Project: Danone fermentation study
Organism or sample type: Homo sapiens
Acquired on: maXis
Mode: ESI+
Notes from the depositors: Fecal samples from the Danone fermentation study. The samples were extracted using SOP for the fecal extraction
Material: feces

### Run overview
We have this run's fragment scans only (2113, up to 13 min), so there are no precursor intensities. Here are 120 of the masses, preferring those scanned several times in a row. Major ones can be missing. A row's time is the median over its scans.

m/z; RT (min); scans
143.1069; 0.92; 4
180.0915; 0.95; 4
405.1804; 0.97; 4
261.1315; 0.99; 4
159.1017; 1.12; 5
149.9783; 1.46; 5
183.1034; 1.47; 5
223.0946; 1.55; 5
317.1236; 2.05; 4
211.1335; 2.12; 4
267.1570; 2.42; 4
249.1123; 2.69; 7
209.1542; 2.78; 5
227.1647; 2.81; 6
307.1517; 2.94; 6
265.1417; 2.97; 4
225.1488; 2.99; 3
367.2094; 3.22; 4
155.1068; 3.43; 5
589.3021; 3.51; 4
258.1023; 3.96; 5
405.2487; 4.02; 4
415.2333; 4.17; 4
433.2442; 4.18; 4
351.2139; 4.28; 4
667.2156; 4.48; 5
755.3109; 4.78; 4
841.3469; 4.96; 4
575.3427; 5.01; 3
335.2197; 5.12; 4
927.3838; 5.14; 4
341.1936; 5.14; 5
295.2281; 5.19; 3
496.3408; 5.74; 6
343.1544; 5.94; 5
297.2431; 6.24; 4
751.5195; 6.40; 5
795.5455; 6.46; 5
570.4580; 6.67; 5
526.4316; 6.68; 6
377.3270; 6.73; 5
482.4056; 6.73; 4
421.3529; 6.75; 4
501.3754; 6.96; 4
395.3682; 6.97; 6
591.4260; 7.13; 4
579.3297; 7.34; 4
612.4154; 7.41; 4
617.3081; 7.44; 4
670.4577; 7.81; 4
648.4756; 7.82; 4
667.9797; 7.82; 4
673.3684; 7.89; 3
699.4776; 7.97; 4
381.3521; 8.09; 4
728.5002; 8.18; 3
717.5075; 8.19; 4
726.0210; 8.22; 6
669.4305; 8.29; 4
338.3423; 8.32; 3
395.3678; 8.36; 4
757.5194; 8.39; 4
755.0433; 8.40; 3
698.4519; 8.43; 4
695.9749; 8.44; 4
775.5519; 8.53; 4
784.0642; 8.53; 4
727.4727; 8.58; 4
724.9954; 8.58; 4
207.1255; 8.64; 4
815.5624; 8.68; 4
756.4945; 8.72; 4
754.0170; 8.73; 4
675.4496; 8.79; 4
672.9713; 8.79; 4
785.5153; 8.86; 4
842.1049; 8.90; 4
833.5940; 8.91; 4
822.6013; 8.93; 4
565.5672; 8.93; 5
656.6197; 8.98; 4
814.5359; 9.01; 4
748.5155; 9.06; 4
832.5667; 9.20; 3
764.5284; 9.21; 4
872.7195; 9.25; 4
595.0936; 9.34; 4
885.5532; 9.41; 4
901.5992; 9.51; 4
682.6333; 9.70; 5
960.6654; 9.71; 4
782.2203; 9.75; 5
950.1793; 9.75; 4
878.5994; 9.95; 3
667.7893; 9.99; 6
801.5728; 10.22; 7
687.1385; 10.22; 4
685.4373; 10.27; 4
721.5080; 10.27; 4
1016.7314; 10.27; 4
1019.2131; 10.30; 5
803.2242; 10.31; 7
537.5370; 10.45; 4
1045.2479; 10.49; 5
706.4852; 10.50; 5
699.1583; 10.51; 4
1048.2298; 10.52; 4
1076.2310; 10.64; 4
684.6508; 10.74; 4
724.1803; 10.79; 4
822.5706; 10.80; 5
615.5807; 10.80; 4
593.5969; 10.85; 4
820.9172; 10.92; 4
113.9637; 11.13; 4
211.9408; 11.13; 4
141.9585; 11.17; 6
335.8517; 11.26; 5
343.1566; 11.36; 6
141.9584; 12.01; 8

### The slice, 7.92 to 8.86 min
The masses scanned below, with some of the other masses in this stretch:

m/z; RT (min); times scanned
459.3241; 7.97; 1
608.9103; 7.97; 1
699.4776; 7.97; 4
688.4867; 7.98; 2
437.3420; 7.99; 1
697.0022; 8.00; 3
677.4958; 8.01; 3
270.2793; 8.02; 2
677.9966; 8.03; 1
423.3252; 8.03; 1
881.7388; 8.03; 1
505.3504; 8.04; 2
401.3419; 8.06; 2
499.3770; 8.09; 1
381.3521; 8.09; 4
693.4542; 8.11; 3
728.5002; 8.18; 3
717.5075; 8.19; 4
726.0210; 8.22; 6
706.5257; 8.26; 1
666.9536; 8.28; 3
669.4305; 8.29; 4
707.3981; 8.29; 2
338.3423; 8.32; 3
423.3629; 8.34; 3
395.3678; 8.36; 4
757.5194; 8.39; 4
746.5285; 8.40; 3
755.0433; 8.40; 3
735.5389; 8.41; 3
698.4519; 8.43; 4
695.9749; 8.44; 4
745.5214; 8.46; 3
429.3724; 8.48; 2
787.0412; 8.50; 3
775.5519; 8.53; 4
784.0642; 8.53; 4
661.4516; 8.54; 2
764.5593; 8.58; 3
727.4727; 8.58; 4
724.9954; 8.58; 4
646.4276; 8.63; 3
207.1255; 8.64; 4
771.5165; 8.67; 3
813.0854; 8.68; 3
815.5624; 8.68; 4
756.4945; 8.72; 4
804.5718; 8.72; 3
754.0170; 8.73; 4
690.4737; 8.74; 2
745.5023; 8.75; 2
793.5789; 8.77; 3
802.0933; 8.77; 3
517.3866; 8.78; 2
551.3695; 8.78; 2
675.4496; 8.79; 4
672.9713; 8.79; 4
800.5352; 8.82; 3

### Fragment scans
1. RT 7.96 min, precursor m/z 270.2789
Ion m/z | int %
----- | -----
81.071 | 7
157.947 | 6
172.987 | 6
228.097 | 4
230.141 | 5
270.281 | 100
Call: Tentative composition C17H36NO+.

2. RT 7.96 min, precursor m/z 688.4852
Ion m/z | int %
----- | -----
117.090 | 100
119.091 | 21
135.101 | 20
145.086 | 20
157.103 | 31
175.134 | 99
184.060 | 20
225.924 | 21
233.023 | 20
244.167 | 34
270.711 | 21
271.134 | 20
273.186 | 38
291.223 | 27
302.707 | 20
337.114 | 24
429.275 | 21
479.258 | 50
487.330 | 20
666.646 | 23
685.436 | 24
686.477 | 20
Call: Small ions: 145.086 C7H13O3+, 135.101 C6H15O3+. No formula scored well. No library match.

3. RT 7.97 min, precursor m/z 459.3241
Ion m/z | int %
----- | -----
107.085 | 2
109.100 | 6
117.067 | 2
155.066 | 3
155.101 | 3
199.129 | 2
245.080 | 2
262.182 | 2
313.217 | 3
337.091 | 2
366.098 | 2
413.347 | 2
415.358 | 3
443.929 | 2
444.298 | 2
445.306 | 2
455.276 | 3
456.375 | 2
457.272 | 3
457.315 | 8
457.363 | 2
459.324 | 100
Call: Tentative composition C30H44NaO2+. This ion alone may not settle the call.

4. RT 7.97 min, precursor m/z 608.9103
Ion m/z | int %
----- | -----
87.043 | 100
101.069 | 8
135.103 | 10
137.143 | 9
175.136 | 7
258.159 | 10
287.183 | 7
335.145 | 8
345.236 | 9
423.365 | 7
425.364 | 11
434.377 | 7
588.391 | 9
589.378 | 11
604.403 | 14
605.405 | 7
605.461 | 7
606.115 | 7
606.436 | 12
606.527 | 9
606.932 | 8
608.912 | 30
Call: Small ions: 87.043 C4H7O2+. No formula scored well. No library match.

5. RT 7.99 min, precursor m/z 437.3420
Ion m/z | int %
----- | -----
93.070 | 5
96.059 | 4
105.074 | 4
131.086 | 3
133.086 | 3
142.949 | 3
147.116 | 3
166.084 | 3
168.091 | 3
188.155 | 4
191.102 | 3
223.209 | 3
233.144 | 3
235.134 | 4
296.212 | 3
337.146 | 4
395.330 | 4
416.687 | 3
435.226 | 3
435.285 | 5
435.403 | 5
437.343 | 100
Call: Tentative composition C30H45O2+. This scan alone may not settle the call.

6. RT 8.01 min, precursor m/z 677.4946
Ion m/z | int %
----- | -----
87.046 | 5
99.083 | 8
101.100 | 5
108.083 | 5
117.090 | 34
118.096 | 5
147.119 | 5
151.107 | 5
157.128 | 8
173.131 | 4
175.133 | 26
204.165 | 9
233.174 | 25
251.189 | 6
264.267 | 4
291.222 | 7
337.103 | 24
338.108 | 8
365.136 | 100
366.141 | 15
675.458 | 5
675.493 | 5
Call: Tentative composition C40H69O8+. This scan alone may not settle the call.

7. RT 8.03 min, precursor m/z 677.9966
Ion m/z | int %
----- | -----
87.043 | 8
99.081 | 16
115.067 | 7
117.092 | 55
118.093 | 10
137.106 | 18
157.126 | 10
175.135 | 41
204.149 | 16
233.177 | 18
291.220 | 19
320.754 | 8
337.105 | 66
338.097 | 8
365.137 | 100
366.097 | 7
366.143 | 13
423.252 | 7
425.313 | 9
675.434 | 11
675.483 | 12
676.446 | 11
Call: Small ions: 117.092 C6H13O2+, 99.081 C6H11O+, 87.043 C4H7O2+. No formula scored well. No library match.

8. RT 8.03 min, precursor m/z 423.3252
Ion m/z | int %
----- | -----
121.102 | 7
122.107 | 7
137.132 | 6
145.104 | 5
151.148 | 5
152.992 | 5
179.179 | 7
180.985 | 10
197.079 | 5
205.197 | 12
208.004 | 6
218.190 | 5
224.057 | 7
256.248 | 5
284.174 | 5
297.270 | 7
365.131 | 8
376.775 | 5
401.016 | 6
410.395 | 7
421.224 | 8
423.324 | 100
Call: Tentative composition C27H44NaO2+. This ion alone may not settle the call.

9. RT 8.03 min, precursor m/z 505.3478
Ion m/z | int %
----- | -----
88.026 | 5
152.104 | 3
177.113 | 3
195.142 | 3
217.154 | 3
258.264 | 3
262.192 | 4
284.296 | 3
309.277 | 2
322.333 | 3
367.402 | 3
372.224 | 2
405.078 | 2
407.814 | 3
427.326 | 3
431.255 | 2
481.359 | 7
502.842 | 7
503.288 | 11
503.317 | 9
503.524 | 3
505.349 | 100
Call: Tentative composition C28H50NaO6+. This scan alone may not settle the call.

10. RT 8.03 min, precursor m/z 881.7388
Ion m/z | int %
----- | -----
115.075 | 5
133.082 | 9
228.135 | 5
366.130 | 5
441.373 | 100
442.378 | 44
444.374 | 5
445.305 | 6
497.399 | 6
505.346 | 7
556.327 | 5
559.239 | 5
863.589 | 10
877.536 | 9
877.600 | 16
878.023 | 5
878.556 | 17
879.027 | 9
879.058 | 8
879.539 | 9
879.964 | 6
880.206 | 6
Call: Tentative composition C60H97O4+. This scan alone may not settle the call.
Fragment ions:
  m/z 115.075 C6H11O2+
  m/z 441.373 C30H49O2+
  m/z 497.399 C33H53O3+

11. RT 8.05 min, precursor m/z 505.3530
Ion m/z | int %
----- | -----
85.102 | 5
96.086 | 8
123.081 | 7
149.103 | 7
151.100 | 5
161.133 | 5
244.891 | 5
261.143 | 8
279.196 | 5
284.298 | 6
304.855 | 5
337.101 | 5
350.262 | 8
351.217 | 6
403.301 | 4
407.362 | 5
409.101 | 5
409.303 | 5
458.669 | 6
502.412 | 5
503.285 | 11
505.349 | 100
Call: Tentative composition C28H50NaO6+. This scan alone may not settle the call.

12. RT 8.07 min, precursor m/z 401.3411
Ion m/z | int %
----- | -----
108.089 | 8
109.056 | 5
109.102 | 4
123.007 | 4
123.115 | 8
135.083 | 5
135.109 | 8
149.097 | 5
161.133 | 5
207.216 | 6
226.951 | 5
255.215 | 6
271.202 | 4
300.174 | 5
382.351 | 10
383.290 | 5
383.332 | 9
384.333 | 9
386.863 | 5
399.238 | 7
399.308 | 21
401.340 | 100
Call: Tentative composition C27H45O2+.

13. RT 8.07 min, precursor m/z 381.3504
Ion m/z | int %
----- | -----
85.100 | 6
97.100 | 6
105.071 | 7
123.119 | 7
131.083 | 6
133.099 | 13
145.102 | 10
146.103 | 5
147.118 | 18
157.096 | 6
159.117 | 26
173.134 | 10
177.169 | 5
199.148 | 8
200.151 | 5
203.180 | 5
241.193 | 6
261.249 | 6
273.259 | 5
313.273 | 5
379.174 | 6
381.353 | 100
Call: Tentative composition C28H45+.

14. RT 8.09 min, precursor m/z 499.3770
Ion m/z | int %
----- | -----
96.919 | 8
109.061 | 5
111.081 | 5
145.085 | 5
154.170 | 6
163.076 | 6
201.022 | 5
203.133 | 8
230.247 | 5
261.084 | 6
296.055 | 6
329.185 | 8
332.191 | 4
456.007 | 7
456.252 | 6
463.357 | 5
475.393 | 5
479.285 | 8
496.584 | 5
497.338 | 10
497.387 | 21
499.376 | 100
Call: Tentative composition C30H52NaO4+. This scan alone may not settle the call.

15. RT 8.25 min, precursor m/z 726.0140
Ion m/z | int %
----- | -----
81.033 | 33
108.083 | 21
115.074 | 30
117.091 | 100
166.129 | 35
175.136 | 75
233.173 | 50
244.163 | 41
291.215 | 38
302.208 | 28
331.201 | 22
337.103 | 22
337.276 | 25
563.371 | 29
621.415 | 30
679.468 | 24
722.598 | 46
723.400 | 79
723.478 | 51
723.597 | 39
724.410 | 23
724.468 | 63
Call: Small ions: 117.091 C6H13O2+. No formula scored well. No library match.

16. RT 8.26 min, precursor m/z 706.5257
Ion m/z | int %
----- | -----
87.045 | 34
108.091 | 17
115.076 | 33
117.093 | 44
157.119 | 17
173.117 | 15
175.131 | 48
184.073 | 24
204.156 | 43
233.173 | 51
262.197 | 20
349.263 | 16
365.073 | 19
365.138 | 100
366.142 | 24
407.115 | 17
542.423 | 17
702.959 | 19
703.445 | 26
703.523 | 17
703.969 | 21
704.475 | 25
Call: Small ions: 115.076 C6H11O2+, 87.045 C4H7O2+. No formula scored well. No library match.

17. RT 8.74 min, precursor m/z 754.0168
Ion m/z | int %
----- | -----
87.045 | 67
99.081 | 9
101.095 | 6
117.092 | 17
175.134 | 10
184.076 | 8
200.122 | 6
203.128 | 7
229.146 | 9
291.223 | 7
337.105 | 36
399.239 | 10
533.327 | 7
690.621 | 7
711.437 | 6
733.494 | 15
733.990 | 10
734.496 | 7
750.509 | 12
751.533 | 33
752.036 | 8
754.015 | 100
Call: Small ions: 99.081 C6H11O+, 87.045 C4H7O2+. No formula scored well. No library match.

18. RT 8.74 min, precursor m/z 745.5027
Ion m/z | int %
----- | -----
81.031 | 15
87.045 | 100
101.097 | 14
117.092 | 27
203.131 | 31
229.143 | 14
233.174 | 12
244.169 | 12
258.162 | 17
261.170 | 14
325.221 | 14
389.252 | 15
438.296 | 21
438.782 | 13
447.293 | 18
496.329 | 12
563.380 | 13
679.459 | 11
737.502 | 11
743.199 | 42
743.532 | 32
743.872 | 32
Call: Small ions: 117.092 C6H13O2+, 101.097 C6H13O+, 87.045 C4H7O2+. No formula scored well. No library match.

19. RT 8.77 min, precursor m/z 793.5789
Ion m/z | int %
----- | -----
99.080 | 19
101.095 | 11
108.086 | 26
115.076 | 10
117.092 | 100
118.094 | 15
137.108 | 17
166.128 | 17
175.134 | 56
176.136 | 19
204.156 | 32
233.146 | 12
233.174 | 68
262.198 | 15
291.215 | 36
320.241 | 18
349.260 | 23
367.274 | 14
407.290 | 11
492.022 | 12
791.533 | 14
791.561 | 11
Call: Small ions: 117.092 C6H13O2+, 115.076 C6H11O2+. No formula scored well. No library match.

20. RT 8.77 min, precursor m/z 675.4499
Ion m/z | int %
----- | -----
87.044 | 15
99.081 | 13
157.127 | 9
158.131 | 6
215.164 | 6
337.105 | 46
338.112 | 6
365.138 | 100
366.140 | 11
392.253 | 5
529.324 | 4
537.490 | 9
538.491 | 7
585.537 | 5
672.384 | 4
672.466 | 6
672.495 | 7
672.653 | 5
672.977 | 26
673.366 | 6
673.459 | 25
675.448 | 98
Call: Small ions: 99.081 C6H11O+, 87.044 C4H7O2+. No formula scored well. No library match.

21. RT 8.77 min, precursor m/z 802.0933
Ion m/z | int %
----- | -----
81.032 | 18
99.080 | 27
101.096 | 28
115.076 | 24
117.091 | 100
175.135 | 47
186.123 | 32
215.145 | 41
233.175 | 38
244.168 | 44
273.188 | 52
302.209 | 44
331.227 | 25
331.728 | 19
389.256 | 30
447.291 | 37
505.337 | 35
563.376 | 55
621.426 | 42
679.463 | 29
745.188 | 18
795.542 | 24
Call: Small ions: 117.091 C6H13O2+, 115.076 C6H11O2+. No formula scored well. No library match.

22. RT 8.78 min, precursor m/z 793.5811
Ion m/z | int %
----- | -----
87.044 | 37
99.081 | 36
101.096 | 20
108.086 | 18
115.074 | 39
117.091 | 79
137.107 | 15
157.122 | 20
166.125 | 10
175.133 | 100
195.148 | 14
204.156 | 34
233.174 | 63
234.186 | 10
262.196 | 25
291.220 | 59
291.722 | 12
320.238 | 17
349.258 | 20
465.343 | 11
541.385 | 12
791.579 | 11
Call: Small ions: 137.107 C8H13N2+, 117.091 C6H13O2+, 99.081 C6H11O+, 87.044 C4H7O2+. No formula scored well. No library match.

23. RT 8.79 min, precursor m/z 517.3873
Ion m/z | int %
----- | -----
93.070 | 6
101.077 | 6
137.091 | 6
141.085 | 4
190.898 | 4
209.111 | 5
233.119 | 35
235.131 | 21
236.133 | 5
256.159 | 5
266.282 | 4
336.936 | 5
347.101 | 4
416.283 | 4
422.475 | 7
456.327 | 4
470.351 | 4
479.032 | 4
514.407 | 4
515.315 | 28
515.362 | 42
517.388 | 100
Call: Tentative composition C30H54NaO5+. This scan alone may not settle the call.

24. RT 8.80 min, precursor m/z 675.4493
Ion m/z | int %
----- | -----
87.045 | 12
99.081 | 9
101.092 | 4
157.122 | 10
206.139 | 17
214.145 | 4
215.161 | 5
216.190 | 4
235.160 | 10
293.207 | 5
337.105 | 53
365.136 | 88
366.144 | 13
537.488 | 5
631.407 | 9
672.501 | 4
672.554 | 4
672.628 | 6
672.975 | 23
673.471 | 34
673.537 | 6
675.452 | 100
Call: Small ions: 99.081 C6H11O+, 87.045 C4H7O2+. No formula scored well. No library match.

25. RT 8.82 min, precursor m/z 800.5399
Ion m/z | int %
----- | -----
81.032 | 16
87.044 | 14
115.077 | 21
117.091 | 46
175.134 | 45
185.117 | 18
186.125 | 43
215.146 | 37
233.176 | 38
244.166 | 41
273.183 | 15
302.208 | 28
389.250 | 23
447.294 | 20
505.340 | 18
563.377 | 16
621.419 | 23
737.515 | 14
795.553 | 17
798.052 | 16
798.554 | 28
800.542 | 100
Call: Tentative composition C43H79NO10P+. This scan alone may not settle the call.
Fragment ions:
  m/z 87.044 C4H7O2+
  m/z 117.091 C6H13O2+
  m/z 185.117 C10H17O3+
  m/z 233.176 C12H25O4+
  m/z 389.250 C27H33O2+
  m/z 621.419 C35H60NO6P+•
  m/z 737.515 C42H74O8P+ (loss of CH5NO2)
  m/z 800.542 C43H79NO10P+ precursor

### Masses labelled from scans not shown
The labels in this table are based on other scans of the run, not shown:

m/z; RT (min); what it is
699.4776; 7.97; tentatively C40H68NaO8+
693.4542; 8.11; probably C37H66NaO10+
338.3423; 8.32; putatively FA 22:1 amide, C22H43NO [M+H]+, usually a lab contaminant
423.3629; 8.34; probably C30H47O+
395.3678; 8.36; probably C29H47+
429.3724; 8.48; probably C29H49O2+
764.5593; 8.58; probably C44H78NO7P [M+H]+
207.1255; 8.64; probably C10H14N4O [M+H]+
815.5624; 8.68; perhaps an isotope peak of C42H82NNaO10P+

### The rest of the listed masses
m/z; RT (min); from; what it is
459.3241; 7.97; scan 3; tentatively C30H44NaO2+
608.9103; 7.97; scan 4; unknown
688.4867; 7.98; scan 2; unknown
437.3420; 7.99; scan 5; tentatively C30H45O2+
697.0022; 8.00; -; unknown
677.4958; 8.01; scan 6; tentatively C40H69O8+
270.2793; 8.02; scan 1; tentatively C17H36NO+
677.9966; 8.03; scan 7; unknown
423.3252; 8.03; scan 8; tentatively C27H44NaO2+
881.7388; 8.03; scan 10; tentatively C60H97O4+
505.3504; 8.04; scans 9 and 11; tentatively C28H50NaO6+
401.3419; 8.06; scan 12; tentatively C27H45O2+
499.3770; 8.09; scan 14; tentatively C30H52NaO4+
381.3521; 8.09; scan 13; tentatively C28H45+
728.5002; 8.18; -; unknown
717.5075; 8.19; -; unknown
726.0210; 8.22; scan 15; unknown
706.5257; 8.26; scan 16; unknown
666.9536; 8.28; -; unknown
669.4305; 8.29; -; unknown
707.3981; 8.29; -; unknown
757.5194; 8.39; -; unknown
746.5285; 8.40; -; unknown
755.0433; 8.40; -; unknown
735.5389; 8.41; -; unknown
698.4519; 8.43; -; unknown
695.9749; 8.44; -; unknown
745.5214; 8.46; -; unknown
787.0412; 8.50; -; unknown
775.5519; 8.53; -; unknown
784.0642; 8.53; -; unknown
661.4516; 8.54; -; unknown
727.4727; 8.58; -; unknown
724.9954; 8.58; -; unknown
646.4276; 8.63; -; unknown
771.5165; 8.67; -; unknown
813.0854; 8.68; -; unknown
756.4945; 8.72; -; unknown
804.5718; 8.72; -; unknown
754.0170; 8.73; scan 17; unknown
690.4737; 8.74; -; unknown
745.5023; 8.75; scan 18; unknown
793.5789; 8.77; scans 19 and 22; unknown
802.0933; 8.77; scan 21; unknown
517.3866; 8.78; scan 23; tentatively C30H54NaO5+
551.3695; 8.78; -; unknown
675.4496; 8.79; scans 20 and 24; unknown
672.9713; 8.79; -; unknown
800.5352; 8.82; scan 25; tentatively C43H79NO10P+